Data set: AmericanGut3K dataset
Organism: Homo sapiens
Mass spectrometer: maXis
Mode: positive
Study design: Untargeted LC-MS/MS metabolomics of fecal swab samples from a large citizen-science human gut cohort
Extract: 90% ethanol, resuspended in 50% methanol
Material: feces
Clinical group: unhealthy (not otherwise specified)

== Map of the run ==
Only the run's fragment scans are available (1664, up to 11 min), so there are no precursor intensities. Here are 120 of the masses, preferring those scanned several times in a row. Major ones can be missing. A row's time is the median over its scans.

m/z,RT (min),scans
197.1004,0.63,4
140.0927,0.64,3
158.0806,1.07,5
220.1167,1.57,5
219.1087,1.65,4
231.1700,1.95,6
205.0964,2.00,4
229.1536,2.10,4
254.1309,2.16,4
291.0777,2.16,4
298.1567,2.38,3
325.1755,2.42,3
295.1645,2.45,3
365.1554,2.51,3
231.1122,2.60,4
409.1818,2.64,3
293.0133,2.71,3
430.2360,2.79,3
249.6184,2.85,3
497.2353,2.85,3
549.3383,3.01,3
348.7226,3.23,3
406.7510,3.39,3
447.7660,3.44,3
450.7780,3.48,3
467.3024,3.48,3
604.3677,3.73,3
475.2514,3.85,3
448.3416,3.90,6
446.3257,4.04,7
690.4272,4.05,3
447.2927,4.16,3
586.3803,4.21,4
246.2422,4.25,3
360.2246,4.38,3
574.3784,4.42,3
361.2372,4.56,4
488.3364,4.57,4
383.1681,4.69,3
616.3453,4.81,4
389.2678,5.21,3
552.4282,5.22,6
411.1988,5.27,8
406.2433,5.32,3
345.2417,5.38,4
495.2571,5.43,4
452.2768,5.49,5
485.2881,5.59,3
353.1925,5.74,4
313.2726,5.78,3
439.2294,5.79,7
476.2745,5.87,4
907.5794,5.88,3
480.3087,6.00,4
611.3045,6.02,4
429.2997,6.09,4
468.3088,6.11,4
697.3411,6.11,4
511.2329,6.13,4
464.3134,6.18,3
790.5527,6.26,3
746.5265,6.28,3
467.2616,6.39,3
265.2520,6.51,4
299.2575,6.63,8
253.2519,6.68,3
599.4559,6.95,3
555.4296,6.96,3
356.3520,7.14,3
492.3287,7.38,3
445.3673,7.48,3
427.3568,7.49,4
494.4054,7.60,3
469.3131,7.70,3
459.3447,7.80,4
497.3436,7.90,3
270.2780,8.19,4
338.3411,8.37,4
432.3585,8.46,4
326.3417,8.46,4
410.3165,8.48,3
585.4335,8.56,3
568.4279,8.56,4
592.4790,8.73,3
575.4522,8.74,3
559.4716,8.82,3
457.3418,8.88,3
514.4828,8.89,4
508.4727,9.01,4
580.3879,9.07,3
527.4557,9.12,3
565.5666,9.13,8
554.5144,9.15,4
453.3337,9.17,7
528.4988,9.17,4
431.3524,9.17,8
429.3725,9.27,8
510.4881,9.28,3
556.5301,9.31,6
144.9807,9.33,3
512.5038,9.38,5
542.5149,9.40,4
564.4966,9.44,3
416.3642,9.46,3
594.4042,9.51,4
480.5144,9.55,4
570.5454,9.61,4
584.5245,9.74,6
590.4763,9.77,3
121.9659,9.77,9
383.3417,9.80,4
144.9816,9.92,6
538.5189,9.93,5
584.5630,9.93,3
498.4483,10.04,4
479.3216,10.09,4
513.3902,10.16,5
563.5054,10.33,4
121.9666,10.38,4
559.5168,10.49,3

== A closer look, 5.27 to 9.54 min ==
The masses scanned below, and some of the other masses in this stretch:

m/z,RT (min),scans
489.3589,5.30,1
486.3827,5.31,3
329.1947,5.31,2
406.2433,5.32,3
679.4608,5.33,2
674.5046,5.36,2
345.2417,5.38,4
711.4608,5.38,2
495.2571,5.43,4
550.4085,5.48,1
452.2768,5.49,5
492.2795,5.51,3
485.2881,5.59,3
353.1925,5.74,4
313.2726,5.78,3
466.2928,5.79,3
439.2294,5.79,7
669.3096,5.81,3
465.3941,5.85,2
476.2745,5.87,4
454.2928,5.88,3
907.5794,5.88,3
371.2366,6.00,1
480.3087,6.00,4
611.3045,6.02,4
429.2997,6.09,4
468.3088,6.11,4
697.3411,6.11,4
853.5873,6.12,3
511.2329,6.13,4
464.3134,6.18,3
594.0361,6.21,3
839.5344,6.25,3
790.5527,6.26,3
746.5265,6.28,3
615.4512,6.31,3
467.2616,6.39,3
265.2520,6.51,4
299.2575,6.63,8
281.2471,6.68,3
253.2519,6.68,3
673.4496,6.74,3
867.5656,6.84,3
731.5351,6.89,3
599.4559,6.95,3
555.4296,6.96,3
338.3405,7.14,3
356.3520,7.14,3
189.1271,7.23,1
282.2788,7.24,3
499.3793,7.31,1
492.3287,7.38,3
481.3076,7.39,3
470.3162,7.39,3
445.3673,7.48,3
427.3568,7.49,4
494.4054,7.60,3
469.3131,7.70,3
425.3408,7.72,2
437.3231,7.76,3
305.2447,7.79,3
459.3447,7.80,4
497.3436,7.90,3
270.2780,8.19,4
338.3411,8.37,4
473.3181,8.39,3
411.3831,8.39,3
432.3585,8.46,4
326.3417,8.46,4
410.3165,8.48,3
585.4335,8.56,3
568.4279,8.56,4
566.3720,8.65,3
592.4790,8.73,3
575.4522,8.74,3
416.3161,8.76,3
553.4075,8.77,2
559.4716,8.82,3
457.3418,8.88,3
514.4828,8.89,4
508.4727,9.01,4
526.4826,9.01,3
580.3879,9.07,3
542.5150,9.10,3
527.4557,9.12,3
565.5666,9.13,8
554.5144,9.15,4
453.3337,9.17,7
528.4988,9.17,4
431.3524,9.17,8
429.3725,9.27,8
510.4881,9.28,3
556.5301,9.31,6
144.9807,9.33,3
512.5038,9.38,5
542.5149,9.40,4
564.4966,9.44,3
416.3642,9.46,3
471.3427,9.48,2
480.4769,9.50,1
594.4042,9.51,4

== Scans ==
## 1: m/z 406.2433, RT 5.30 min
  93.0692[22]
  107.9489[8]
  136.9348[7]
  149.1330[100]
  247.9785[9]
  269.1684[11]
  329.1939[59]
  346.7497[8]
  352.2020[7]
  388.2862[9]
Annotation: Ion formula probably C19H36NO8+. (p = 0.83).
Fragment ions: 329.1939 C17H29O6+ loss of C2H7NO2 | 149.1330 C11H17+ | 93.0692 C7H9+

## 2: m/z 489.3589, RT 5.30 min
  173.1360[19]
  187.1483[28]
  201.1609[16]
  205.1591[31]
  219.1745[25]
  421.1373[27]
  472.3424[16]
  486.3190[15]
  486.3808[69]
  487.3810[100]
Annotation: Ion C30H49O5+, likely [M+H]+ of C30H48O5; structure open. Much of the strong signal is not assigned to this ion.

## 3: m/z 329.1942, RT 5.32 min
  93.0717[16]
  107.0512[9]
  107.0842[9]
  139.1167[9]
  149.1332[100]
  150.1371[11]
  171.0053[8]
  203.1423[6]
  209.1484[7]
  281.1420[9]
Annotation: Ion formula probably C17H29O6+. A better scan would help confirm this. (p = 0.81).
Fragment ions: 203.1423 C14H19O+ | 149.1332 C11H17+

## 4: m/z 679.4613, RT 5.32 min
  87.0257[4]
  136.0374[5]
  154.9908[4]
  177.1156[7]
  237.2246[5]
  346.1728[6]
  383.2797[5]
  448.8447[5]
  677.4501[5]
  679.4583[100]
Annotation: Ion formula probably C33H68NaO12+. This ion alone may not settle the call.

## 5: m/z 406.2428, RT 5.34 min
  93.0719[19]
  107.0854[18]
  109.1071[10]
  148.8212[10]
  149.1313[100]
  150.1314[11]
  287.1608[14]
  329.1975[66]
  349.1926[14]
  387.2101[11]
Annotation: Ion formula probably C19H36NO8+.

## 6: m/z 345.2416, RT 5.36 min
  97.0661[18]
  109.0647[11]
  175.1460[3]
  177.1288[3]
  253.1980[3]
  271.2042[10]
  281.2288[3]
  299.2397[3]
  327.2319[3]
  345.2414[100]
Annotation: Composition C22H33O3+; not identified further. A better scan would help confirm this.

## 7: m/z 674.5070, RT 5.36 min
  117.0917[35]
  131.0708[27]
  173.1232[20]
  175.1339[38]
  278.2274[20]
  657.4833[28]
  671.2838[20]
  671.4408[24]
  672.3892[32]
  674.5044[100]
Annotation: Ion formula probably C33H72NO12+. A better scan would help confirm this.

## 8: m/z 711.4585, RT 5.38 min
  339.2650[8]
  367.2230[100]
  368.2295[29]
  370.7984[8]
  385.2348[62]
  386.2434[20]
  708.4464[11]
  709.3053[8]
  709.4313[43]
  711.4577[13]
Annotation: [2M+Na]+ of C22H32O3; best candidate, uncertain: 3-oxo-23,24-bisnor-4-cholenoate, CC(C(=O)O)C1CCC2C3CCC4=CC(=O)CCC4(C)C3CCC12C. (p = 0.52). Likely class: Steroids and steroid derivatives. This ion alone may not settle the call.
Fragment ions: 711.4577 C44H64NaO6+ (precursor) | 368.2295 C22H33NaO3+• | 367.2230 C22H32NaO3+ | 339.2650 C22H36NaO+

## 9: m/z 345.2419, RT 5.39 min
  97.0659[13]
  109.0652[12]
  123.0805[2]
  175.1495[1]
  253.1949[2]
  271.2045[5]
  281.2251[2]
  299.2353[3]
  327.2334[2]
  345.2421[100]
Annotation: Appears at about the same time as scan 8, and the two masses fit one molecule, C22H32O3, as [2M+Na]+ there and [M+H]+ here. The ion is then C22H33O3+.
Fragment ions: 345.2421 C22H33O3+ (precursor) | 299.2353 C21H31O+ loss of CH2O2 | 281.2251 C21H29+ loss of CH2O2 + H2O | 271.2045 C19H27O+ loss of C3H6O2 | 253.1949 C19H25+ loss of C3H8O3 | 123.0805 C8H11O+ | 109.0652 C7H9O+

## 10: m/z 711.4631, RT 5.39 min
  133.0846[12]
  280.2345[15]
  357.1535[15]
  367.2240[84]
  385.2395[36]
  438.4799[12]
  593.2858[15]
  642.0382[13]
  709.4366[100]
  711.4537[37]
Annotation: Ion formula probably C44H64NaO6+. This ion alone may not settle the call.

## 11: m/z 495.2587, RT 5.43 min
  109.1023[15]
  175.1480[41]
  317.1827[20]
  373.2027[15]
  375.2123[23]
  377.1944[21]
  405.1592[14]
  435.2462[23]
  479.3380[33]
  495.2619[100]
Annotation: Not annotated.

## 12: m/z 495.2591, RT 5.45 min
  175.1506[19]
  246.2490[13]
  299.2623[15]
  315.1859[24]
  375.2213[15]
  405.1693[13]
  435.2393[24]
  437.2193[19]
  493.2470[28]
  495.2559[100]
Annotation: Mass differences fit C2H4O2 to 435.2393.

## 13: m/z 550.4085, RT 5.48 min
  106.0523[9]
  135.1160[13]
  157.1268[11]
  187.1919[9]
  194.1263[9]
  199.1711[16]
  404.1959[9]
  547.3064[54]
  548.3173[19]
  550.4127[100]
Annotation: By mass alone: 135.1160 C10H15+.

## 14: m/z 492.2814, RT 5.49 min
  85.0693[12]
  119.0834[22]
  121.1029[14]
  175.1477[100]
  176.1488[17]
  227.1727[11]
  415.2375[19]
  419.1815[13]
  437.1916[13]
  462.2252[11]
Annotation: Composition C23H42NO10+; not identified further. A better scan would help confirm this.

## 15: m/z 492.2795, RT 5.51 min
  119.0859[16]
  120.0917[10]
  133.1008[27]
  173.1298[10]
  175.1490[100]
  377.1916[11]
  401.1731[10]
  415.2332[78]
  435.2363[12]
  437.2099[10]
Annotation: Composition C23H42NO10+; not identified further. A better scan would help confirm this.

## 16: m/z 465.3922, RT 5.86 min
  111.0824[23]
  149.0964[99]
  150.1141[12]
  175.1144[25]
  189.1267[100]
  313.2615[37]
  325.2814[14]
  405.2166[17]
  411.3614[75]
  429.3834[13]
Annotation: Mass differences fit 3 H2O to 411.3614. By mass alone: 149.0964 C10H13O+. Ranked ion formulas (unconfirmed): C29H53O4+, score 0.26.

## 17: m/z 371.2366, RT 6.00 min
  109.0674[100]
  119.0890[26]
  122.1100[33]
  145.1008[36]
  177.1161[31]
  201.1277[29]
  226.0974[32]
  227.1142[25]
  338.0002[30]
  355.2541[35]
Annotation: By mass alone: 145.1008 C11H13+.

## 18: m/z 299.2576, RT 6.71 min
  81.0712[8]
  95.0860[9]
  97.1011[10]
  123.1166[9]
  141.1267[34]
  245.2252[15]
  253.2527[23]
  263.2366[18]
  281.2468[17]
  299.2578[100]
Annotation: Composition C18H35O3+; not identified further. (p = 1.00). Likely class: Fatty Acyls.
Fragment ions: 299.2578 C18H35O3+ (precursor) | 281.2468 C18H33O2+ loss of H2O | 263.2366 C18H31O+ loss of 2 H2O | 253.2527 C17H33O+ loss of CH2O2 | 245.2252 C18H29+ loss of 3 H2O | 141.1267 C9H17O+ | 123.1166 C9H15+ | 97.1011 C7H13+ | 95.0860 C7H11+

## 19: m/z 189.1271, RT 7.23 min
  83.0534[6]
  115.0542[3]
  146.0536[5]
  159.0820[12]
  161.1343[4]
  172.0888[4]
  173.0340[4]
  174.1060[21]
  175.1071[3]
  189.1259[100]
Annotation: Ion formula probably C13H17O+.

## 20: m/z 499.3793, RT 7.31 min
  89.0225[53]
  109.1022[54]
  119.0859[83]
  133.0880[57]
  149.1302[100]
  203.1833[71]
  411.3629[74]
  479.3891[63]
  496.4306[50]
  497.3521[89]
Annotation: Ion formula probably C32H51O4+. Much of the strong signal is not assigned to this ion.

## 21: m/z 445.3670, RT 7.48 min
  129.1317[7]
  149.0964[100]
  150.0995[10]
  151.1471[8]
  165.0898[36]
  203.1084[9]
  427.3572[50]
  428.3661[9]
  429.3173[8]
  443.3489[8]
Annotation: Composition C29H49O3+; not identified further. (p = 0.97).
Fragment ions: 427.3572 C29H47O2+ loss of H2O | 165.0898 C10H13O2+ | 151.1471 C11H19+ | 149.0964 C10H13O+

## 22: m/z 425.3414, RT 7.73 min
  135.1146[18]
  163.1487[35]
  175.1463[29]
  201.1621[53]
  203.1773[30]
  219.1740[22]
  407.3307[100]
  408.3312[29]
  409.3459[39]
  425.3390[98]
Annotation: Composition C29H45O2+; not identified further. (p = 1.00).
Fragment ions: 425.3390 C29H45O2+ (precursor) | 407.3307 C29H43O+ loss of H2O | 219.1740 C15H23O+ | 201.1621 C15H21+ | 163.1487 C12H19+

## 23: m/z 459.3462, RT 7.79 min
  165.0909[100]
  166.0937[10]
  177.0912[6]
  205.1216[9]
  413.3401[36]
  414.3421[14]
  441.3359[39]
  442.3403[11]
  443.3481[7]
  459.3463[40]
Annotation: Composition C29H47O4+; not identified further. (p = 0.99). Likely class: Prenol lipids.
Fragment ions: 441.3359 C29H45O3+ loss of H2O | 413.3401 C28H45O2+ loss of CH2O2 | 205.1216 C13H17O2+ | 177.0912 C11H13O2+ | 165.0909 C10H13O2+

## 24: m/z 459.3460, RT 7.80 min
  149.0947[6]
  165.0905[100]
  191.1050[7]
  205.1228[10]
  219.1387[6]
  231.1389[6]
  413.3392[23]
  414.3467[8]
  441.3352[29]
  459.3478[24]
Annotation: Composition C29H47O4+; not identified further. (p = 0.99). Likely class: Prenol lipids.
Fragment ions: 441.3352 C29H45O3+ loss of H2O | 413.3392 C28H45O2+ loss of CH2O2 | 231.1389 C15H19O2+ | 219.1387 C14H19O2+ | 205.1228 C13H17O2+ | 191.1050 C12H15O2+ | 165.0905 C10H13O2+ | 149.0947 C10H13O+

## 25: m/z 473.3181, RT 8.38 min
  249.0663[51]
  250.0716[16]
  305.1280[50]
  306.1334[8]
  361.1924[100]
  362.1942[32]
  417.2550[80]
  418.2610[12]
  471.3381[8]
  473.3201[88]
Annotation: Ion C29H46O3P+, likely [M+H]+ of C29H45O3P; structure open. (p = 0.91). Likely class: Benzene and substituted derivatives.
Fragment ions: 473.3201 C29H46O3P+ (precursor) | 417.2550 C25H38O3P+ loss of C4H8 | 361.1924 C21H30O3P+ | 305.1280 C17H22O3P+ | 249.0663 C13H14O3P+
Ranked candidates for C29H45O3P [M+H]+: CC(C)(C)c1ccc(OP(C)(=O)Oc2ccc(C(C)(C)C)cc2C(C)(C)C)c(C(C)(C)C)c1 25% | bis(2,4-ditert-butylphenyl) methyl phosphite, COP(Oc1ccc(C(C)(C)C)cc1C(C)(C)C)Oc1ccc(C(C)(C)C)cc1C(C)(C)C 14% | Cc1cc(C(C)(C)C)c(OP(O)Oc2ccc(C(C)(C)C)cc2C(C)(C)C)c(C(C)(C)C)c1 11% | not listed 50%

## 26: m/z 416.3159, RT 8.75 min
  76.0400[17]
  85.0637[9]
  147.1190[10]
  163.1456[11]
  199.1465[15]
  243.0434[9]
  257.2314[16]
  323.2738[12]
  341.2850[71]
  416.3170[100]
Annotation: Composition C26H42NO3+; not identified further. (p = 1.00). Likely class: Steroids and steroid derivatives.
Fragment ions: 416.3170 C26H42NO3+ (precursor) | 341.2850 C24H37O+ loss of C2H5NO2 | 323.2738 C24H35+ loss of C2H7NO3 | 199.1465 C15H19+ | 85.0637 C5H9O+ | 76.0400 C2H6NO2+
Ranked candidates: Glycolithocholic acid, CC(CCC(=O)NCC(=O)O)C1CCC2C3CCC4CC(O)CCC4(C)C3CCC12C as [M+H-H2O]+ 26% | CC(C(=O)N1CCOCC1)C1CCC2C3CC=C4CC(O)CCC4(C)C3CCC12C as [M+H]+ 4% | CC(=O)OC1CCC2(C)C(=CCC3C2CCC2(C)C(C(C)CCC(N)=O)CCC32)C1 as [M+H]+ 3% | not listed 67%

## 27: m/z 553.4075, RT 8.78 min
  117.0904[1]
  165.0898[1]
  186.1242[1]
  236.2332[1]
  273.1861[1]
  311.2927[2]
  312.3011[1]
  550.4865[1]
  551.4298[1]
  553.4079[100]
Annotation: Composition C30H58NaO7+; not identified further. This ion alone may not settle the call. (p = 0.91).
Fragment ions: 553.4079 C30H58NaO7+ (precursor) | 311.2927 C20H39O2+ | 273.1861 C18H25O2+ | 165.0898 C10H13O2+ | 117.0904 C6H13O2+

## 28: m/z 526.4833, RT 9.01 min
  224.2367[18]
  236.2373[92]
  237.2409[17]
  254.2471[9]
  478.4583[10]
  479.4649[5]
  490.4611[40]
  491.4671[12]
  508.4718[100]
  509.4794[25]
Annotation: Composition C32H64NO4+; not identified further. (p = 1.00).
Fragment ions: 508.4718 C32H62NO3+ loss of H2O | 490.4611 C32H60NO2+ loss of 2 H2O | 478.4583 C31H60NO2+ loss of CH4O2 | 254.2471 C16H32NO+ | 236.2373 C16H30N+ | 224.2367 C15H30N+

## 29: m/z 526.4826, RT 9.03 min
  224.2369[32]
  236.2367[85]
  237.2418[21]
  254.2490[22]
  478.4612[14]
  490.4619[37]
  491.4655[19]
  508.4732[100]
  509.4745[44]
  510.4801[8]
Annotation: Composition C32H64NO4+; not identified further. (p = 1.00).
Fragment ions: 508.4732 C32H62NO3+ loss of H2O | 490.4619 C32H60NO2+ loss of 2 H2O | 478.4612 C31H60NO2+ loss of CH4O2 | 254.2490 C16H32NO+ | 236.2367 C16H30N+ | 224.2369 C15H30N+

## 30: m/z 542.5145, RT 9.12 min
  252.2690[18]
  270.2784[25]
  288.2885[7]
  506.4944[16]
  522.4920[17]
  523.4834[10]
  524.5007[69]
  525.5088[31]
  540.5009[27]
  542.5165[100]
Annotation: Ion C33H68NO4+, likely [M+H]+ of C33H67NO4; structure open. (p = 0.94). Likely class: Sphingolipids.
Fragment ions: 542.5165 C33H68NO4+ (precursor) | 524.5007 C33H66NO3+ loss of H2O | 506.4944 C33H64NO2+ loss of 2 H2O | 288.2885 C17H38NO2+ | 270.2784 C17H36NO+ | 252.2690 C17H34N+

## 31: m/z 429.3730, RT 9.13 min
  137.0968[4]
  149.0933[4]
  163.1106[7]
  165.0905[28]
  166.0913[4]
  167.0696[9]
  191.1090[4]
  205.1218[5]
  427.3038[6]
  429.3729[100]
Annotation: Composition C29H49O2+; not identified further. (p = 0.97).
Fragment ions: 429.3729 C29H49O2+ (precursor) | 205.1218 C13H17O2+ | 165.0905 C10H13O2+ | 163.1106 C11H15O+ | 137.0968 C9H13O+

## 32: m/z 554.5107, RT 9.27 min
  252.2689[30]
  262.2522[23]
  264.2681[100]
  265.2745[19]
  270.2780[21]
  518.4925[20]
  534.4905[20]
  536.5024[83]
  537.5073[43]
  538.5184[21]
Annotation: Ion C34H68NO4+, likely [M+H]+ of C34H67NO4; structure open. (p = 0.93). Likely class: Organooxygen compounds.
Fragment ions: 536.5024 C34H66NO3+ loss of H2O | 518.4925 C34H64NO2+ loss of 2 H2O | 270.2780 C17H36NO+ | 264.2681 C18H34N+ | 262.2522 C18H32N+ | 252.2689 C17H34N+

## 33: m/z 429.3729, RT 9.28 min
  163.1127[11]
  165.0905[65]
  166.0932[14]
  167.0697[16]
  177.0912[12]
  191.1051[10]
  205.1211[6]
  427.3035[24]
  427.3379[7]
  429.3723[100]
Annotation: Composition C29H49O2+; not identified further. (p = 0.99).
Fragment ions: 429.3723 C29H49O2+ (precursor) | 205.1211 C13H17O2+ | 191.1051 C12H15O2+ | 177.0912 C11H13O2+ | 165.0905 C10H13O2+

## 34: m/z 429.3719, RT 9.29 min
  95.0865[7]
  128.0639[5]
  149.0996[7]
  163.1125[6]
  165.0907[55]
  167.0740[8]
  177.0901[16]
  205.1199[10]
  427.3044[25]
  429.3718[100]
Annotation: Composition C29H49O2+; not identified further. (p = 0.98).
Fragment ions: 429.3718 C29H49O2+ (precursor) | 177.0901 C11H13O2+ | 165.0907 C10H13O2+

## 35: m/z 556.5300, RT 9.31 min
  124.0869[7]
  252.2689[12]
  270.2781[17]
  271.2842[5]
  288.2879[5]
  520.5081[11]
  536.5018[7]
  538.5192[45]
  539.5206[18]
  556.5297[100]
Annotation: Ion C34H70NO4+, likely [M+H]+ of C34H69NO4; structure open. (p = 0.96). Likely class: Sphingolipids.
Fragment ions: 556.5297 C34H70NO4+ (precursor) | 538.5192 C34H68NO3+ loss of H2O | 520.5081 C34H66NO2+ loss of 2 H2O | 288.2879 C17H38NO2+ | 270.2781 C17H36NO+ | 252.2689 C17H34N+

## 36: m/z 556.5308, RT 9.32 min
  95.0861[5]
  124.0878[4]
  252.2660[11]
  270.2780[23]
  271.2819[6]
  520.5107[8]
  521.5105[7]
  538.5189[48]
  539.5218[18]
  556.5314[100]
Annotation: Ion C34H70NO4+, likely [M+H]+ of C34H69NO4; structure open. (p = 0.97). Likely class: Sphingolipids.
Fragment ions: 556.5314 C34H70NO4+ (precursor) | 538.5189 C34H68NO3+ loss of H2O | 520.5107 C34H66NO2+ loss of 2 H2O | 270.2780 C17H36NO+ | 95.0861 C7H11+

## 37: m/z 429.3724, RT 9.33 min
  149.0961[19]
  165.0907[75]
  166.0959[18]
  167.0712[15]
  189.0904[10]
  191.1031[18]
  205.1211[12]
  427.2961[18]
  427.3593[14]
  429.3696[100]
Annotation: Composition C29H49O2+; not identified further. (p = 0.98).
Fragment ions: 429.3696 C29H49O2+ (precursor) | 205.1211 C13H17O2+ | 189.0904 C12H13O2+ | 165.0907 C10H13O2+ | 149.0961 C10H13O+

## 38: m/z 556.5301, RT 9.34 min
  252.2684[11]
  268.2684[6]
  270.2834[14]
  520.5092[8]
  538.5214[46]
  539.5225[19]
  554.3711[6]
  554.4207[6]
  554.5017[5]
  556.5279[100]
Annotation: Ion C34H70NO4+, likely [M+H]+ of C34H69NO4; structure open. (p = 0.94).
Fragment ions: 556.5279 C34H70NO4+ (precursor) | 538.5214 C34H68NO3+ loss of H2O | 520.5092 C34H66NO2+ loss of 2 H2O | 252.2684 C17H34N+

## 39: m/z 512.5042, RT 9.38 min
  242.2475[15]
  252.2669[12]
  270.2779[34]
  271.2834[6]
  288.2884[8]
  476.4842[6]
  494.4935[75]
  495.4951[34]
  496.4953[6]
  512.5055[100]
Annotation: Ion C32H66NO3+, likely [M+H]+ of C32H65NO3; structure open. (p = 1.00). Likely class: Sphingolipids.
Fragment ions: 512.5055 C32H66NO3+ (precursor) | 494.4935 C32H64NO2+ loss of H2O | 476.4842 C32H62NO+ loss of 2 H2O | 288.2884 C17H38NO2+ | 270.2779 C17H36NO+ | 252.2669 C17H34N+ | 242.2475 C15H32NO+

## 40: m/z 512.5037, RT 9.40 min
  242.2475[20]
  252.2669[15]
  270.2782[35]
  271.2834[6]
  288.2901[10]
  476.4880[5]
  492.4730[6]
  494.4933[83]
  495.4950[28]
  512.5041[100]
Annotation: Ion C32H66NO3+, likely [M+H]+ of C32H65NO3; structure open. (p = 1.00). Likely class: Sphingolipids.
Fragment ions: 512.5041 C32H66NO3+ (precursor) | 494.4933 C32H64NO2+ loss of H2O | 288.2901 C17H38NO2+ | 270.2782 C17H36NO+ | 252.2669 C17H34N+ | 242.2475 C15H32NO+

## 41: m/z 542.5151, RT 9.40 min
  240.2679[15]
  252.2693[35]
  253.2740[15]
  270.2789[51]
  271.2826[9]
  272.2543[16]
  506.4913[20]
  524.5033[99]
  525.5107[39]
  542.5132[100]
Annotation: Ion C33H68NO4+, likely [M+H]+ of C33H67NO4; structure open. (p = 0.98). Likely class: Sphingolipids.
Fragment ions: 542.5132 C33H68NO4+ (precursor) | 524.5033 C33H66NO3+ loss of H2O | 506.4913 C33H64NO2+ loss of 2 H2O | 270.2789 C17H36NO+ | 252.2693 C17H34N+ | 240.2679 C16H34N+

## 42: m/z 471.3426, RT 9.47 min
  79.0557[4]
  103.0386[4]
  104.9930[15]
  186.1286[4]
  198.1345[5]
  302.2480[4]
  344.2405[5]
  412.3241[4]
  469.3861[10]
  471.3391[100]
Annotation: By mass alone: 103.0386 C4H7O3+.

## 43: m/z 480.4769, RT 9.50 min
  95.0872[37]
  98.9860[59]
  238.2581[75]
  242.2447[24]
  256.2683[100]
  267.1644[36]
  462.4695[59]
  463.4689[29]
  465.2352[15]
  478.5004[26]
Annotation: Ion formula probably C31H62NO2+.

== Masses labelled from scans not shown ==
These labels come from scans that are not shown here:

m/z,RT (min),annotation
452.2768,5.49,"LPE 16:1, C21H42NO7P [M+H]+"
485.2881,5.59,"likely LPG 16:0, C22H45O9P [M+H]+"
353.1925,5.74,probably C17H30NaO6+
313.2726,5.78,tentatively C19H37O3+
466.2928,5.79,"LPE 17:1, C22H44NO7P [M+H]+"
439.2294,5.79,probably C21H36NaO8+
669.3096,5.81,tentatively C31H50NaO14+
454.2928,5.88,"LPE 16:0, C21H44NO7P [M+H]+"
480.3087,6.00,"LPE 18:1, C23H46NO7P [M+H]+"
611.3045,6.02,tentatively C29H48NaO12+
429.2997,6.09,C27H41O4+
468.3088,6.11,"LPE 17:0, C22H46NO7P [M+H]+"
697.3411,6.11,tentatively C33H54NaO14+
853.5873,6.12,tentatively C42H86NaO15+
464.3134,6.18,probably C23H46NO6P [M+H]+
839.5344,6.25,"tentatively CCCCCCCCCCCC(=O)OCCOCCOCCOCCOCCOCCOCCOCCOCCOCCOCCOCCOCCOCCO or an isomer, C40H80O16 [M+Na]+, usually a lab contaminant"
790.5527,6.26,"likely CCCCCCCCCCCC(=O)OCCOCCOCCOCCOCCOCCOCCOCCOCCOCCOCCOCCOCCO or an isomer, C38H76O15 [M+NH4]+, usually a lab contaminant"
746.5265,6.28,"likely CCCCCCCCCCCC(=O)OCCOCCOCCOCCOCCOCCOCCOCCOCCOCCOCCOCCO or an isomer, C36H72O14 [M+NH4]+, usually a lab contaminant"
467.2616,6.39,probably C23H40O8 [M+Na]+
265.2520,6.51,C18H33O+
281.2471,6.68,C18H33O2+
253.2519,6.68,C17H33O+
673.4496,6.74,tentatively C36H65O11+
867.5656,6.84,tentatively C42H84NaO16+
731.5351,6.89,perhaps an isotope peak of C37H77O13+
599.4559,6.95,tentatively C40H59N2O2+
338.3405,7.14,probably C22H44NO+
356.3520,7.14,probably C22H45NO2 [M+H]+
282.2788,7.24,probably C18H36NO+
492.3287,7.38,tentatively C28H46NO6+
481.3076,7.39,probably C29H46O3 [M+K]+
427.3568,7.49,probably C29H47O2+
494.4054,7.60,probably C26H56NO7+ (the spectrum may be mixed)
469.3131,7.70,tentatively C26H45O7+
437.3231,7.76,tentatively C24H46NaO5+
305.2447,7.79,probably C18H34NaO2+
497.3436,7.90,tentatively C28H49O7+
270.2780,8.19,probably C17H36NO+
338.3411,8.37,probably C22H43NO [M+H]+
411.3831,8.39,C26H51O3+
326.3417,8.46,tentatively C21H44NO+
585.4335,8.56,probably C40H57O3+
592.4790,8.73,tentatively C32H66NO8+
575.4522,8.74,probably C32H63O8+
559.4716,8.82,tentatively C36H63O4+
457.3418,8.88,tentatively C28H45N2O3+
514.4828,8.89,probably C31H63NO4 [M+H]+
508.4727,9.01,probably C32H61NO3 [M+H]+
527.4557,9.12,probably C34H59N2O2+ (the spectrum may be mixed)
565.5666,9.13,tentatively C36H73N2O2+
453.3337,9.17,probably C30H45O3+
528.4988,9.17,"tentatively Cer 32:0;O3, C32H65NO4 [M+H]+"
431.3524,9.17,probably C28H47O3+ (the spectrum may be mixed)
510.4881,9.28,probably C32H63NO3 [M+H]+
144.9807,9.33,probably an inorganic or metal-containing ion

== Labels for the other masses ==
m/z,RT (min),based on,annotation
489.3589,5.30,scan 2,probably C30H48O5 [M+H]+ (the spectrum may be mixed)
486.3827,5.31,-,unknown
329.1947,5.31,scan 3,tentatively C17H29O6+
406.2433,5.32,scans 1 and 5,tentatively C19H36NO8+
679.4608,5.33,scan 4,tentatively C33H68NaO12+
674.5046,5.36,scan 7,tentatively C33H72NO12+
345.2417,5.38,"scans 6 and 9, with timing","probably [M+H]+ of the molecule that gives 711.4608 (tentatively 3-oxo-23,24-bisnor-4-cholenoate)"
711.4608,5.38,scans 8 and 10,"tentatively 3-oxo-23,24-bisnor-4-cholenoate, C22H32O3 [2M+Na]+"
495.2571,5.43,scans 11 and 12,unknown
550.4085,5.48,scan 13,unknown
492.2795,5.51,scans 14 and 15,probably C23H42NO10+
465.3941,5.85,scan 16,unknown
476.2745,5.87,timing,probably [M+Na]+ of the molecule that gives 454.2928 (LPE 16:0)
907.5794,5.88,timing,probably [2M+H]+ of the molecule that gives 454.2928 (LPE 16:0)
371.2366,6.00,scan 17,unknown
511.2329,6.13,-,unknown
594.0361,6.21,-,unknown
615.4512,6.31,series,"likely an ethoxylated polymer, in a series with steps of C2H4O"
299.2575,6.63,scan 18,C18H35O3+
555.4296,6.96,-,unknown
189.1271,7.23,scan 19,tentatively C13H17O+
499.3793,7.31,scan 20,tentatively C32H51O4+ (the spectrum may be mixed)
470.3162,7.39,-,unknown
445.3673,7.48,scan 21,C29H49O3+
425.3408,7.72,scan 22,C29H45O2+
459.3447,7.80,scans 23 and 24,C29H47O4+
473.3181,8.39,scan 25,probably C29H45O3P [M+H]+
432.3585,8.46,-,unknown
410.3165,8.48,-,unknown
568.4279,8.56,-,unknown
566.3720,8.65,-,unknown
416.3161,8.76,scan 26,C26H42NO3+
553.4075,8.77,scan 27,probably C30H58NaO7+
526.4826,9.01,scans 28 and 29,C32H64NO4+
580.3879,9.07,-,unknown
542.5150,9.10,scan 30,probably C33H67NO4 [M+H]+
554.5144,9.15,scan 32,probably C34H67NO4 [M+H]+
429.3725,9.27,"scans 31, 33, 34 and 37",C29H49O2+
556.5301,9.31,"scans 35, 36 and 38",probably C34H69NO4 [M+H]+
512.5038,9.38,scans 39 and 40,probably C32H65NO3 [M+H]+
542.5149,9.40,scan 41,probably C33H67NO4 [M+H]+
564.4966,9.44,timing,probably [M+Na]+ of the molecule that gives 542.5149 (C33H67NO4)
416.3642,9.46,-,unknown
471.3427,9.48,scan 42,unknown
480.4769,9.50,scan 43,tentatively C31H62NO2+
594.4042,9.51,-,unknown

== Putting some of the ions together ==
- At 5.38 min, 2 masses probably come from one molecule, tentatively 3-oxo-23,24-bisnor-4-cholenoate (C22H32O3): 711.4608 [2M+Na]+ and 345.2417 [M+H]+.
- At 5.88 min, 3 masses probably come from one molecule, LPE 16:0 (C21H44NO7P): 454.2928 [M+H]+, 476.2745 [M+Na]+ and 907.5794 [2M+H]+.
- At 9.40 min, 2 masses probably come from one molecule, C33H67NO4: 542.5149 [M+H]+ and 564.4966 [M+Na]+.